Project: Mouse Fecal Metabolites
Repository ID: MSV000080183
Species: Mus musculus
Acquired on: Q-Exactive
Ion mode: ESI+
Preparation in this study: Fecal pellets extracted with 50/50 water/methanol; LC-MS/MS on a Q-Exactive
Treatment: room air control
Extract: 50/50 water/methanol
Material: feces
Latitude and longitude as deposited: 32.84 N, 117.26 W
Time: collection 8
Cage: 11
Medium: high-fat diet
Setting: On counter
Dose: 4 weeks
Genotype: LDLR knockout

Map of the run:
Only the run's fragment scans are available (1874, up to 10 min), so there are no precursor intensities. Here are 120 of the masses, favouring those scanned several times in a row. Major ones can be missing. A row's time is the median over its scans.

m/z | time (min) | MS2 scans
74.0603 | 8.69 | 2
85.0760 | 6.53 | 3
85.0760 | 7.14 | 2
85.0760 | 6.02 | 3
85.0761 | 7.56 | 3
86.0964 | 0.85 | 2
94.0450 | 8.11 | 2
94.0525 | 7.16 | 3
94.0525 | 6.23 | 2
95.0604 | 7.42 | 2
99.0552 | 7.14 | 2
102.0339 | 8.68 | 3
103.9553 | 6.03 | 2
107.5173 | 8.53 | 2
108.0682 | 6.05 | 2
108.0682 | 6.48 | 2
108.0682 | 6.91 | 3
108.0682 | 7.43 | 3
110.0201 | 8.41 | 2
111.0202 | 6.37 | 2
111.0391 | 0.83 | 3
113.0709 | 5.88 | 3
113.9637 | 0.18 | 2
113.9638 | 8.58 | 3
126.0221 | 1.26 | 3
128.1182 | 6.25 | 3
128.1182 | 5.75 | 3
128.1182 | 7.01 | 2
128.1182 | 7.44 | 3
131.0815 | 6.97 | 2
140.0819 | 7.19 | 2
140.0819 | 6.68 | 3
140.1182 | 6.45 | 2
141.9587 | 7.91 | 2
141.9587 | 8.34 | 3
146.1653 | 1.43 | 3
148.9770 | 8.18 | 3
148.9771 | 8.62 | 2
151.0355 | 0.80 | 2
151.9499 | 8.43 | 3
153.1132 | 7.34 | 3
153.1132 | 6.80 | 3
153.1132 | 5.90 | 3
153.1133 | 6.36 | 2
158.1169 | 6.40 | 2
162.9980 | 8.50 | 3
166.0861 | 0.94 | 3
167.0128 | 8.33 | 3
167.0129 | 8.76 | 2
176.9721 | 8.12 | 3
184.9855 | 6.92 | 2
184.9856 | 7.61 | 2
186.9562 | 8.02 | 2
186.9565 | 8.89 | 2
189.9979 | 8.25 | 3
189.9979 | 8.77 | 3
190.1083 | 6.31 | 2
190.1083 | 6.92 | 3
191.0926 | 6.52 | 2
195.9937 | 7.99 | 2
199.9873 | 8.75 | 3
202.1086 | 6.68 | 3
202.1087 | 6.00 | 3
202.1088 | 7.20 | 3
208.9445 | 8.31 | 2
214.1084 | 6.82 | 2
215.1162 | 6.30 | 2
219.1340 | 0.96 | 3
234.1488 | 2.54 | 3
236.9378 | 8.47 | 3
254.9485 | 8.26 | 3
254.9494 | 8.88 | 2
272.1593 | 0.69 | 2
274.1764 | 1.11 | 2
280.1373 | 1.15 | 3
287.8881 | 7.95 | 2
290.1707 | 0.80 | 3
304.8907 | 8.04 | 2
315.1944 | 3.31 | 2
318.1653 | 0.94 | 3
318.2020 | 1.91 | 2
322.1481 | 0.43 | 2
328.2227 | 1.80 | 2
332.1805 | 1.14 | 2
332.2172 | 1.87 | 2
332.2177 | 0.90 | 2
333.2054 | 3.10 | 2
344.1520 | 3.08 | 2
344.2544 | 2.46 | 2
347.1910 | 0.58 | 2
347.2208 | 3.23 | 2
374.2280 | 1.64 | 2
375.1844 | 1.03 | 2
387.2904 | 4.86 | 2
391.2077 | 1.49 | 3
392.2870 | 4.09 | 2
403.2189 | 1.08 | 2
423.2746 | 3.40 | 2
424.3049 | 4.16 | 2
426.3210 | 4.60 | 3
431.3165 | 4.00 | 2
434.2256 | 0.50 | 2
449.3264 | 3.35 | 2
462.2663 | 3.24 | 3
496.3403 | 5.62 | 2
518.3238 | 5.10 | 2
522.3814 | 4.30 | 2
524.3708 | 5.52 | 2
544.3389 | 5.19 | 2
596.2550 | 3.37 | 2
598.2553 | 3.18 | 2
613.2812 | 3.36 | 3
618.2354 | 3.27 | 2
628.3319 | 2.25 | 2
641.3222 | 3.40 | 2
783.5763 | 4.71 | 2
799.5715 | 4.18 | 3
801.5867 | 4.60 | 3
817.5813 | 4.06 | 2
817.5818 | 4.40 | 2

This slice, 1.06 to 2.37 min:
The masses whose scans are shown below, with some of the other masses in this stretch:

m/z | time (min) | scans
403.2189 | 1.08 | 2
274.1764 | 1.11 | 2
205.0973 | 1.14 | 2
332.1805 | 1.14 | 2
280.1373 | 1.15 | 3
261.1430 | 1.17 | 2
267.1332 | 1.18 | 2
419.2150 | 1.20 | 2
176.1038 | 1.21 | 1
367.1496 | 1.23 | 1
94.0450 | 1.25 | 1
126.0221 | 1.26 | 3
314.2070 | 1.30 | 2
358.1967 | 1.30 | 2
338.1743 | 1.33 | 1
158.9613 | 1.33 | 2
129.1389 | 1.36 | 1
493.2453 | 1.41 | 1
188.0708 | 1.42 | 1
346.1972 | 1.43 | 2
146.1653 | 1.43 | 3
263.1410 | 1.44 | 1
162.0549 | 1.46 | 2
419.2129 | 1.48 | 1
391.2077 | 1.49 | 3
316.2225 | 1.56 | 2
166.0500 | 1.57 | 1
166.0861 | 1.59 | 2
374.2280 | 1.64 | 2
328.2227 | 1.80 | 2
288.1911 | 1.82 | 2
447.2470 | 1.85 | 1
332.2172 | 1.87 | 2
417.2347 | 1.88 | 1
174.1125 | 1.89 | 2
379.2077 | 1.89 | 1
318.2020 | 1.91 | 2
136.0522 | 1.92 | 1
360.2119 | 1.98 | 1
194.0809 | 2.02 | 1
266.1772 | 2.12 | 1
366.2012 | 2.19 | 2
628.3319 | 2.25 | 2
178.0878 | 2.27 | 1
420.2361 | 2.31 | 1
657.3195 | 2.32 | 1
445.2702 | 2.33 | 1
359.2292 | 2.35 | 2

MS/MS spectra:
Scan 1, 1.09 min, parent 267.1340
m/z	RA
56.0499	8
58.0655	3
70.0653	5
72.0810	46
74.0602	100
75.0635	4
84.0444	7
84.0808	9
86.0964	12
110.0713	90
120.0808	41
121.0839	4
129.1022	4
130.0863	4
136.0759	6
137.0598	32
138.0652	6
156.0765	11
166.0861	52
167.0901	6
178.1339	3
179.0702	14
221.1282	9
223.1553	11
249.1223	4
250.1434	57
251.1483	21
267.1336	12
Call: Likely H-Thr-Phe-OH, CC(O)C(N)C(=O)NC(Cc1ccccc1)C(=O)O or a close isomer (C13H18N2O4, [M+H]+).
Peak assignments:
  267.1336 = C13H19N2O4+ precursor
  249.1223 = C13H17N2O3+ (H2O lost)
  221.1282 = C12H17N2O2+ (CH2O2 lost)
  179.0702 = C10H11O3+ (C3H8N2O lost)
  166.0861 = C9H12NO2+ (C4H7NO2 lost)
  137.0598 = C8H9O2+ (C5H10N2O2 lost)
  136.0759 = C8H10NO+ (C5H9NO3 lost)
  129.1022 = C6H13N2O+ (C7H6O3 lost)
  120.0808 = C8H10N+ (C5H9NO4 lost)
  86.0964 = C5H12N+ (C8H7NO4 lost)
  84.0808 = C5H10N+ (C8H9NO4 lost)
  84.0444 = C4H6NO+ (C9H13NO3 lost)
  74.0602 = C3H8NO+ (C10H11NO3 lost)
  72.0810 = C4H10N+ (C9H9NO4 lost)
  70.0653 = C4H8N+ (C9H11NO4 lost)
  56.0499 = C3H6N+

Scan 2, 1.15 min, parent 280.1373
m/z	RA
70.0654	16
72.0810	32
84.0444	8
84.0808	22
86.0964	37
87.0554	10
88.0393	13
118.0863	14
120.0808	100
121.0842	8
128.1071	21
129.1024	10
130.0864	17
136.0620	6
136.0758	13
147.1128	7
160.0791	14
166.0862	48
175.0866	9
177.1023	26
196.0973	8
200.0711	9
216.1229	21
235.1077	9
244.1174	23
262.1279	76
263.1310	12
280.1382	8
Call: Ion C11H22NO7+, likely [M+H]+ of C11H21NO7; structure open. This scan alone may not settle the call.
Peak assignments:
  280.1382 = C11H22NO7+ precursor
  262.1279 = C11H20NO6+ (H2O lost)
  244.1174 = C11H18NO5+ (2 H2O lost)
  216.1229 = C10H18NO4+ (CH2O2 + H2O lost)
  196.0973 = C10H14NO3+
  166.0862 = C9H12NO2+
  136.0758 = C8H10NO+
  130.0864 = C6H12NO2+ (C5H10O5 lost)
  128.1071 = C7H14NO+ (C4H8O6 lost)
  120.0808 = C8H10N+
  118.0863 = C5H12NO2+ (C6H10O5 lost)
  88.0393 = C3H6NO2+ (C8H16O5 lost)
  86.0964 = C5H12N+ (C6H10O7 lost)
  84.0808 = C5H10N+ (C6H12O7 lost)
  84.0444 = C4H6NO+ (C7H16O6 lost)
  72.0810 = C4H10N+
  70.0654 = C4H8N+
Possible structures for C11H21NO7 [M+H]+ (probability):
  CC(C)C(NCC(=O)C(O)C(O)C(O)CO)C(=O)O 0.11
  CC(C)C(N)C(=O)OCC(=O)C(O)C(O)C(O)CO 0.06
  N-(1-Deoxy-1-fructosyl)valine, CC(C)C(NCC1(O)OC(CO)C(O)C1O)C(=O)O 0.04
  N-(1-deoxy-fructopyranos-1-yl)-valine betaine, CC(C)C(NCC1(O)OCC(O)C(O)C1O)C(=O)O 0.03
  CC(C)C(N)C(=O)OCC1(O)OC(CO)C(O)C1O 0.03
  something else 0.73

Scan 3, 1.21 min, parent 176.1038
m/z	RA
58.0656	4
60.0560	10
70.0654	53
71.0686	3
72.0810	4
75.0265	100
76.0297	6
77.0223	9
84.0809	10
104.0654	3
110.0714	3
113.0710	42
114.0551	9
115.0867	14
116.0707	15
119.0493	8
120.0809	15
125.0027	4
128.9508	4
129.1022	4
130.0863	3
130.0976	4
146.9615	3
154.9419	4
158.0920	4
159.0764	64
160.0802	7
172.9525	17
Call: Likely Citrulline, NC(=O)NCCCC(N)C(=O)O (C6H13N3O3, [M+H]+).
Peak assignments:
  159.0764 = C6H11N2O3+ (NH3 lost)
  130.0976 = C5H12N3O+ (CH2O2 lost)
  116.0707 = C5H10NO2+ (CH4N2O lost)
  115.0867 = C5H11N2O+ (CH3NO2 lost)
  114.0551 = C5H8NO2+ (CH6N2O lost)
  113.0710 = C5H9N2O+ (CH5NO2 lost)
  84.0809 = C5H10N+ (CH4N2O3 lost)
  70.0654 = C4H8N+ (C2H6N2O3 lost)
  58.0656 = C3H8N+ (C3H6N2O3 lost)
Possible structures for C6H13N3O3 [M+H]+ (probability):
  Citrulline, NC(=O)NCCCC(N)C(=O)O 0.88
  something else 0.12

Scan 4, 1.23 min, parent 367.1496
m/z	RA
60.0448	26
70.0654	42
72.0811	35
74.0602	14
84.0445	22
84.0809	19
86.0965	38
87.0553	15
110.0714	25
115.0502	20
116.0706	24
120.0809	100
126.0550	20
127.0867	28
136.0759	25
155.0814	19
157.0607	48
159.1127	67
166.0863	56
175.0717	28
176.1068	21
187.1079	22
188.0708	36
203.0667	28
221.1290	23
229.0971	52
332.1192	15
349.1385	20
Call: Ion C17H23N2O7+, likely [M+H]+ of C17H22N2O7; structure open. This scan alone may not settle the call.
Peak assignments:
  349.1385 = C17H21N2O6+ (H2O lost)
  229.0971 = C13H13N2O2+ (C4H10O5 lost)
  221.1290 = C12H17N2O2+ (C5H6O5 lost)
  203.0667 = C7H11N2O5+ (C10H12O2 lost)
  188.0708 = C11H10NO2+ (C6H13NO5 lost)
  187.1079 = C8H15N2O3+ (C9H8O4 lost)
  176.1068 = C11H14NO+ (C6H9NO6 lost)
  175.0717 = C6H11N2O4+ (C11H12O3 lost)
  166.0863 = C9H12NO2+
  159.1127 = C7H15N2O2+
  157.0607 = C6H9N2O3+
  155.0814 = C7H11N2O2+
  136.0759 = C8H10NO+
  127.0867 = C6H11N2O+
  126.0550 = C6H8NO2+
  120.0809 = C8H10N+
  116.0706 = C5H10NO2+
  115.0502 = C4H7N2O2+
  87.0553 = C3H7N2O+
  86.0965 = C5H12N+
  84.0809 = C5H10N+
  84.0445 = C4H6NO+
  74.0602 = C3H8NO+
  72.0811 = C4H10N+
  70.0654 = C4H8N+
  60.0448 = C2H6NO+

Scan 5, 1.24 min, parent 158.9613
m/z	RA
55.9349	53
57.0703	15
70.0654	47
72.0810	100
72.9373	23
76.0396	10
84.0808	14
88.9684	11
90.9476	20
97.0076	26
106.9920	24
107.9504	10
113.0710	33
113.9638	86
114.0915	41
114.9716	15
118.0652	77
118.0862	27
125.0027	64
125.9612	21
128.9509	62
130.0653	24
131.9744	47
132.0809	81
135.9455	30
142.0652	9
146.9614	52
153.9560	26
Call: Reads as salt cluster ion.

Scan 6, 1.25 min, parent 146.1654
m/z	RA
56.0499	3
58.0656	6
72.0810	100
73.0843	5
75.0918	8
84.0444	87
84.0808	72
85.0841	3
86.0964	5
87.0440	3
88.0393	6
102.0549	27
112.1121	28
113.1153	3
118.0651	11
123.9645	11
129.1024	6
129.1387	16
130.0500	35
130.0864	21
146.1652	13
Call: spermidine, NCCCCNCCCN; C7H19N3, [M+H]+. No standard was run. Some main peaks are unassigned, so the spectrum may be mixed.

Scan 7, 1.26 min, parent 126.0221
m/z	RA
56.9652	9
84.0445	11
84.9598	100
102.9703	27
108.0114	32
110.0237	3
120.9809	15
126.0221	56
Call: Composition C2H8NO3S+; not identified further. Some main peaks are unassigned, so the spectrum may be mixed.

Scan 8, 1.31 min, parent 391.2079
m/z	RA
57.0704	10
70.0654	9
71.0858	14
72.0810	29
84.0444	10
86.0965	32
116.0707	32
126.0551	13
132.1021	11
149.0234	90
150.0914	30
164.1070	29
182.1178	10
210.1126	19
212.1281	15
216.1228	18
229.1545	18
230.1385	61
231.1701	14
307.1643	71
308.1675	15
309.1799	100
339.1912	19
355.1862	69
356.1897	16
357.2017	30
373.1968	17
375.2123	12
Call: Ion C17H31N2O8+, likely [M+H]+ of C17H30N2O8; structure open. This scan alone may not settle the call.
Peak assignments:
  373.1968 = C17H29N2O7+ (H2O lost)
  355.1862 = C17H27N2O6+ (2 H2O lost)
  309.1799 = C16H25N2O4+
  307.1643 = C16H23N2O4+
  231.1701 = C11H23N2O3+ (C6H8O5 lost)
  230.1385 = C11H20NO4+ (C6H11NO4 lost)
  229.1545 = C11H21N2O3+ (C6H10O5 lost)
  216.1228 = C10H18NO4+ (C7H13NO4 lost)
  212.1281 = C11H18NO3+ (C6H13NO5 lost)
  210.1126 = C11H16NO3+ (C6H15NO5 lost)
  182.1178 = C10H16NO2+
  164.1070 = C10H14NO+
  150.0914 = C9H12NO+
  149.0234 = C8H5O3+
  132.1021 = C6H14NO2+
  126.0551 = C6H8NO2+
  116.0707 = C5H10NO2+
  86.0965 = C5H12N+
  84.0444 = C4H6NO+
  72.0810 = C4H10N+
  71.0858 = C5H11+
  70.0654 = C4H8N+
  57.0704 = C4H9+

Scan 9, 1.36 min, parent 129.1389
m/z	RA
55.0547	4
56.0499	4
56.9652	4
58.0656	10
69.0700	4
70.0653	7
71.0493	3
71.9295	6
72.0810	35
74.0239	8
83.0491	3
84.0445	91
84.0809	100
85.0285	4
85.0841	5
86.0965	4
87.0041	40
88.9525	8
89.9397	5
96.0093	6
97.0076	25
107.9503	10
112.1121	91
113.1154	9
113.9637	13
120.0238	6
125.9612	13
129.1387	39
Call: Elutes with scan 6, and together they fit one molecule, C7H19N3, as [M+H]+ there and [M+H-NH3]+ here. That would make the ion C7H17N2+.
Peak assignments:
  129.1387 = C7H17N2+ precursor
  112.1121 = C7H14N+ (NH3 lost)
  84.0809 = C5H10N+ (C2H7N lost)
  72.0810 = C4H10N+ (C3H7N lost)
  70.0653 = C4H8N+ (C3H9N lost)
  69.0700 = C5H9+ (C2H8N2 lost)
  58.0656 = C3H8N+ (C4H9N lost)

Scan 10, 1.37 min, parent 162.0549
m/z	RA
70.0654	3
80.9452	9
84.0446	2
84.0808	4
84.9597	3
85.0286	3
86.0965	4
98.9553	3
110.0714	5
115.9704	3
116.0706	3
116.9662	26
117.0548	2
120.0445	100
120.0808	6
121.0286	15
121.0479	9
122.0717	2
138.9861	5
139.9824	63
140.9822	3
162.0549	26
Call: Likely 4-Acetamidobenzoic acid, CC(=O)Nc1ccc(C(=O)O)cc1 (C9H9NO3, [M+H-H2O]+).
Peak assignments:
  162.0549 = C9H8NO2+ precursor
  121.0286 = C7H5O2+ (C2H3N lost)
  120.0445 = C7H6NO+ (C2H2O lost)
Possible structures for C9H9NO3 [M+H-H2O]+ (probability):
  4-Acetamidobenzoic acid, CC(=O)Nc1ccc(C(=O)O)cc1 0.79
  N-Acetylanthranilic acid, CC(=O)Nc1ccccc1C(=O)O 0.04
  something else 0.17

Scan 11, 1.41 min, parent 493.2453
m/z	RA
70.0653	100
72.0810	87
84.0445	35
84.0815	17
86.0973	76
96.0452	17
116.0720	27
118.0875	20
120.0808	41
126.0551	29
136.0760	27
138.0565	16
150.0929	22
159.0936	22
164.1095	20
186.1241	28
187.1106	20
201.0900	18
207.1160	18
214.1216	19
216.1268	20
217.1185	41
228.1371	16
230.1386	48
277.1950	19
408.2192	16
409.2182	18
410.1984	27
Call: Low-mass fragments fit 120.0808 C8H10N+, 118.0875 C5H12NO2+, 96.0452 C5H6NO+, 86.0973 C5H12N+, 84.0815 C5H10N+, 84.0445 C4H6NO+, 72.0810 C4H10N+, 70.0653 C4H8N+.

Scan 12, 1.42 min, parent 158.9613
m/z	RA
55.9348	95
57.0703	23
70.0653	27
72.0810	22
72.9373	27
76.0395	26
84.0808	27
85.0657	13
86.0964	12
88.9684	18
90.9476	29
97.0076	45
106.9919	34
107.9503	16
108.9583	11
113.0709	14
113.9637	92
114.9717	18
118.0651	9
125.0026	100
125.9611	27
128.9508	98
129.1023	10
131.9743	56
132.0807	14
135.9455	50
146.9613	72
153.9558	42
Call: Reads as salt cluster ion.

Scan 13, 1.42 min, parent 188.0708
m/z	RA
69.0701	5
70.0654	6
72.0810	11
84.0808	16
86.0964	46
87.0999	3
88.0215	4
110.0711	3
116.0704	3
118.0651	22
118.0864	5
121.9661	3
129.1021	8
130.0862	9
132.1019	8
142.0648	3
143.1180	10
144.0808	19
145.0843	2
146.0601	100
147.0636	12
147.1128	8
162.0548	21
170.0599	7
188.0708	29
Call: Composition C11H10NO2+; not identified further. This scan alone may not settle the call.
Peak assignments:
  188.0708 = C11H10NO2+ precursor
  170.0599 = C11H8NO+ (H2O lost)
  162.0548 = C9H8NO2+ (C2H2 lost)
  146.0601 = C9H8NO+ (C2H2O lost)
  144.0808 = C10H10N+ (CO2 lost)
  118.0651 = C8H8N+ (C3H2O2 lost)

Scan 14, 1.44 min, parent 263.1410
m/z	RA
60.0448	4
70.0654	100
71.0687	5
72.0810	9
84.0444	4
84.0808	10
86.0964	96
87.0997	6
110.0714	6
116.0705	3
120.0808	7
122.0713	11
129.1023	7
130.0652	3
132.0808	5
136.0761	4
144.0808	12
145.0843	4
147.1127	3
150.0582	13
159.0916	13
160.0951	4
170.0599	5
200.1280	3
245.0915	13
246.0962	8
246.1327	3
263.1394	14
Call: Ion C11H23N2O3S+, likely [M+H]+ of C11H22N2O3S; structure open.
Peak assignments:
  263.1394 = C11H23N2O3S+ precursor
  159.0916 = C10H11N2+
  150.0582 = C5H12NO2S+ (C6H11NO lost)
  144.0808 = C10H10N+
  132.0808 = C9H10N+
  129.1023 = C6H13N2O+ (C5H10O2S lost)
  120.0808 = C8H10N+
  86.0964 = C5H12N+ (C6H11NO3S lost)
  84.0808 = C5H10N+ (C6H13NO3S lost)
  72.0810 = C4H10N+ (C7H13NO3S lost)
  70.0654 = C4H8N+ (C7H15NO3S lost)
Possible structures for C11H22N2O3S [M+H]+ (probability):
  Leu-met, CSCCC(NC(=O)C(N)CC(C)C)C(=O)O 0.17
  H-Ile-Met-OH, CCC(C)C(N)C(=O)NC(CCSC)C(=O)O 0.07
  something else 0.76

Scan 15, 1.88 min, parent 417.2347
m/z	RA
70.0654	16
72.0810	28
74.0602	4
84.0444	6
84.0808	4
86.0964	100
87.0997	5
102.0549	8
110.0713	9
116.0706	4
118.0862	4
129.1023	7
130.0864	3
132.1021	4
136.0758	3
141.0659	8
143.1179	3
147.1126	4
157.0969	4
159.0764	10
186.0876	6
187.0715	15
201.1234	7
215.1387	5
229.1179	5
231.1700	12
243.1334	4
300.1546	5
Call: Ion C18H33N4O7+, likely [M+H]+ of C18H32N4O7; structure open.
Peak assignments:
  300.1546 = C13H22N3O5+ (C5H11NO2 lost)
  243.1334 = C11H19N2O4+ (C7H14N2O3 lost)
  231.1700 = C11H23N2O3+ (C7H10N2O4 lost)
  229.1179 = C10H17N2O4+ (C8H16N2O3 lost)
  215.1387 = C10H19N2O3+
  201.1234 = C9H17N2O3+
  187.0715 = C7H11N2O4+
  186.0876 = C7H12N3O3+
  159.0764 = C6H11N2O3+
  157.0969 = C7H13N2O2+
  141.0659 = C6H9N2O2+
  132.1021 = C6H14NO2+
  129.1023 = C6H13N2O+
  116.0706 = C5H10NO2+
  110.0713 = C5H8N3+
  102.0549 = C4H8NO2+
  86.0964 = C5H12N+
  84.0808 = C5H10N+
  84.0444 = C4H6NO+
  72.0810 = C4H10N+
  70.0654 = C4H8N+

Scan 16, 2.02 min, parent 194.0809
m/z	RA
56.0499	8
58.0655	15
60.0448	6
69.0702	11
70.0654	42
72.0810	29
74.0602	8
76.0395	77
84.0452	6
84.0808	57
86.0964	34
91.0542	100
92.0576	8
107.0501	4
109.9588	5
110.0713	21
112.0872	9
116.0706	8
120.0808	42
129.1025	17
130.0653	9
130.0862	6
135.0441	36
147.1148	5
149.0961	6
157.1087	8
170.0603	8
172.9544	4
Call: Likely Phenylacetylglycine, O=C(O)CNC(=O)Cc1ccccc1 (C10H11NO3, [M+H]+).
Peak assignments:
  135.0441 = C8H7O2+ (C2H5NO lost)
  130.0653 = C9H8N+ (CH2O2 + H2O lost)
  120.0808 = C8H10N+ (C2H2O3 lost)
  107.0501 = C7H7O+ (C3H5NO2 lost)
  91.0542 = C7H7+ benzyl/tropylium
  84.0452 = C4H6NO+ (C6H6O2 lost)
  76.0395 = C2H6NO2+ (C8H6O lost)
  74.0602 = C3H8NO+ (C7H4O2 lost)
  70.0654 = C4H8N+ (C6H4O3 lost)
  69.0702 = C5H9+ (C5H3NO3 lost)
  60.0448 = C2H6NO+ (C8H6O2 lost)
  58.0655 = C3H8N+ (C7H4O3 lost)
  56.0499 = C3H6N+ (C7H6O3 lost)
Possible structures for C10H11NO3 [M+H]+ (probability):
  Phenylacetylglycine, O=C(O)CNC(=O)Cc1ccccc1 0.82
  something else 0.18

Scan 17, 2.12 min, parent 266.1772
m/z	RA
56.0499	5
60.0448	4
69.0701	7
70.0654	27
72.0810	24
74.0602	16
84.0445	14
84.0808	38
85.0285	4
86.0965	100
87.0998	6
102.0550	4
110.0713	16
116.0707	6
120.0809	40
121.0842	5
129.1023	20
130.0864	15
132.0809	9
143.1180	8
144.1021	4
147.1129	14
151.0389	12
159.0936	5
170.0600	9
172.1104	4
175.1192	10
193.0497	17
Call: Ion formula probably C15H24NO3+. This scan alone may not settle the call.
Peak assignments:
  151.0389 = C8H7O3+ (C7H17N lost)
  144.1021 = C7H14NO2+ (C8H10O lost)
  132.0809 = C9H10N+ (C6H14O3 lost)
  130.0864 = C6H12NO2+ (C9H12O lost)
  120.0809 = C8H10N+ (C7H14O3 lost)
  116.0707 = C5H10NO2+ (C10H14O lost)
  86.0965 = C5H12N+ (C10H12O3 lost)
  85.0285 = C4H5O2+ (C11H19NO lost)
  84.0808 = C5H10N+ (C10H14O3 lost)
  84.0445 = C4H6NO+ (C11H18O2 lost)
  74.0602 = C3H8NO+ (C12H16O2 lost)
  72.0810 = C4H10N+ (C11H14O3 lost)
  70.0654 = C4H8N+ (C11H16O3 lost)
  69.0701 = C5H9+ (C10H15NO3 lost)
  56.0499 = C3H6N+

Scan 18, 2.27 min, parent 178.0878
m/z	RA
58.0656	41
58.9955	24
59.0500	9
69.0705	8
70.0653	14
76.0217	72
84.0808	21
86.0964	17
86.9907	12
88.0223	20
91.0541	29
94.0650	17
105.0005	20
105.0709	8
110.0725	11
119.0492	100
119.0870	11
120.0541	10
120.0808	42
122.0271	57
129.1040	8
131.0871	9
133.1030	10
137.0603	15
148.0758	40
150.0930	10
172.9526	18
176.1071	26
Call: Low-mass fragments fit 120.0808 C8H10N+, 105.0709 C8H9+, 94.0650 C6H8N+, 91.0541 C7H7+, 86.0964 C5H12N+, 84.0808 C5H10N+, 70.0653 C4H8N+, 69.0705 C5H9+, 59.0500 C3H7O+, 58.0656 C3H8N+.

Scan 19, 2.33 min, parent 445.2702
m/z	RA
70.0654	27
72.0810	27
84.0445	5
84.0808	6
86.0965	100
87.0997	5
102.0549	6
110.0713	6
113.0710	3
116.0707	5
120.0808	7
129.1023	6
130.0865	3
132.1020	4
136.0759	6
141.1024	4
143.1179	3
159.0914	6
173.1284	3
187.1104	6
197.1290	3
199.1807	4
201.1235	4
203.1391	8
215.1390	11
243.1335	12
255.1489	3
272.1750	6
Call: Low-mass fragments fit 159.0914 C10H11N2+, 120.0808 C8H10N+, 102.0549 C4H8NO2+, 86.0965 C5H12N+, 84.0808 C5H10N+, 84.0445 C4H6NO+, 72.0810 C4H10N+, 70.0654 C4H8N+. Formula candidates: C25H37N2O5+, score 0.12.

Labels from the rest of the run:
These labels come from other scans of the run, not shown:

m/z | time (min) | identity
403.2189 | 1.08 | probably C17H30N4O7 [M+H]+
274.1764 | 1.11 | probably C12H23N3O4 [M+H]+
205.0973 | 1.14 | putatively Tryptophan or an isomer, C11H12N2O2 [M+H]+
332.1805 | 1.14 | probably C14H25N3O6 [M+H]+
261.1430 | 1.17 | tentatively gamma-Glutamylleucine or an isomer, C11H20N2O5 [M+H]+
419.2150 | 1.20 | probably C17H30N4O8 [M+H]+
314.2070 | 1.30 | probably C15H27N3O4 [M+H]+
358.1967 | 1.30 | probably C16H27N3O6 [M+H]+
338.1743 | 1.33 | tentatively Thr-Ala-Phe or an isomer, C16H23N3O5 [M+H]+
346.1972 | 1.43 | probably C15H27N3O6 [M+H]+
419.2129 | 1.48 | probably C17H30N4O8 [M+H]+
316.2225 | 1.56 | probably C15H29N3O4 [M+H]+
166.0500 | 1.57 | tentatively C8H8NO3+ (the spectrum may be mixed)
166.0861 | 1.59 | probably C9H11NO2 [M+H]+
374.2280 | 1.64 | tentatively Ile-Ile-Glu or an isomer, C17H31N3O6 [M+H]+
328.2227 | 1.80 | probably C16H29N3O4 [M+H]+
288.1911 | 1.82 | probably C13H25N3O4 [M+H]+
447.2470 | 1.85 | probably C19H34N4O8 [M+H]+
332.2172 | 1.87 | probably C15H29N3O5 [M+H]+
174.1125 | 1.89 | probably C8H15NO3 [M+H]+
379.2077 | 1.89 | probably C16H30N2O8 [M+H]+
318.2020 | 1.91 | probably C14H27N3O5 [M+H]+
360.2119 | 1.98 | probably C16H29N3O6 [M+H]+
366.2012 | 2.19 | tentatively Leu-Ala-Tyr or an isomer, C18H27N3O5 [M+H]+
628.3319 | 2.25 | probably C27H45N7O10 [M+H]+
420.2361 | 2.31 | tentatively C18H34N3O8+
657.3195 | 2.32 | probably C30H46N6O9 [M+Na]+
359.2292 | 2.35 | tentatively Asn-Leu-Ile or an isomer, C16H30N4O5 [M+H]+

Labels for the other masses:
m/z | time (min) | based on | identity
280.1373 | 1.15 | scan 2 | probably C11H21NO7 [M+H]+
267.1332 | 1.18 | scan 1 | likely H-Thr-Phe-OH or an isomer, C13H18N2O4 [M+H]+
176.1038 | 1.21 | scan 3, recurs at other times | likely Citrulline, C6H13N3O3 [M+H]+ (perhaps background, or a peak's tail)
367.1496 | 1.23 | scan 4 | probably C17H22N2O7 [M+H]+
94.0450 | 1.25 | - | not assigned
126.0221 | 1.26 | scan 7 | probably C2H8NO3S+ (the spectrum may be mixed)
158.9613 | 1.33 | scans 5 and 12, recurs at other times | probably a salt cluster ion (perhaps background, or a peak's tail)
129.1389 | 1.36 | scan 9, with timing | probably [M+H-NH3]+ of the molecule that gives 146.1653 (likely spermidine)
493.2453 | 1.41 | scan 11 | not assigned
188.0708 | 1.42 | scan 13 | probably C11H10NO2+
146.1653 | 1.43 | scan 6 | likely spermidine, C7H19N3 [M+H]+ (the spectrum may be mixed)
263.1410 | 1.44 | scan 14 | probably C11H22N2O3S [M+H]+
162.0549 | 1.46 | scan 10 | likely 4-Acetamidobenzoic acid, C9H9NO3 [M+H-H2O]+
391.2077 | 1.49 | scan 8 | probably C17H30N2O8 [M+H]+
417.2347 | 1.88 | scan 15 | probably C18H32N4O7 [M+H]+
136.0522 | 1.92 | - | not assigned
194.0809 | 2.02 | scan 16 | likely Phenylacetylglycine, C10H11NO3 [M+H]+
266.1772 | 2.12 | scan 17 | tentatively C15H24NO3+
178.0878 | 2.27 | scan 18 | not assigned
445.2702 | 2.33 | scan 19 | not assigned

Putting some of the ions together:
- At 1.43 min, 2 masses probably come from one molecule, likely spermidine (C7H19N3): 146.1653 [M+H]+ and 129.1389 [M+H-NH3]+.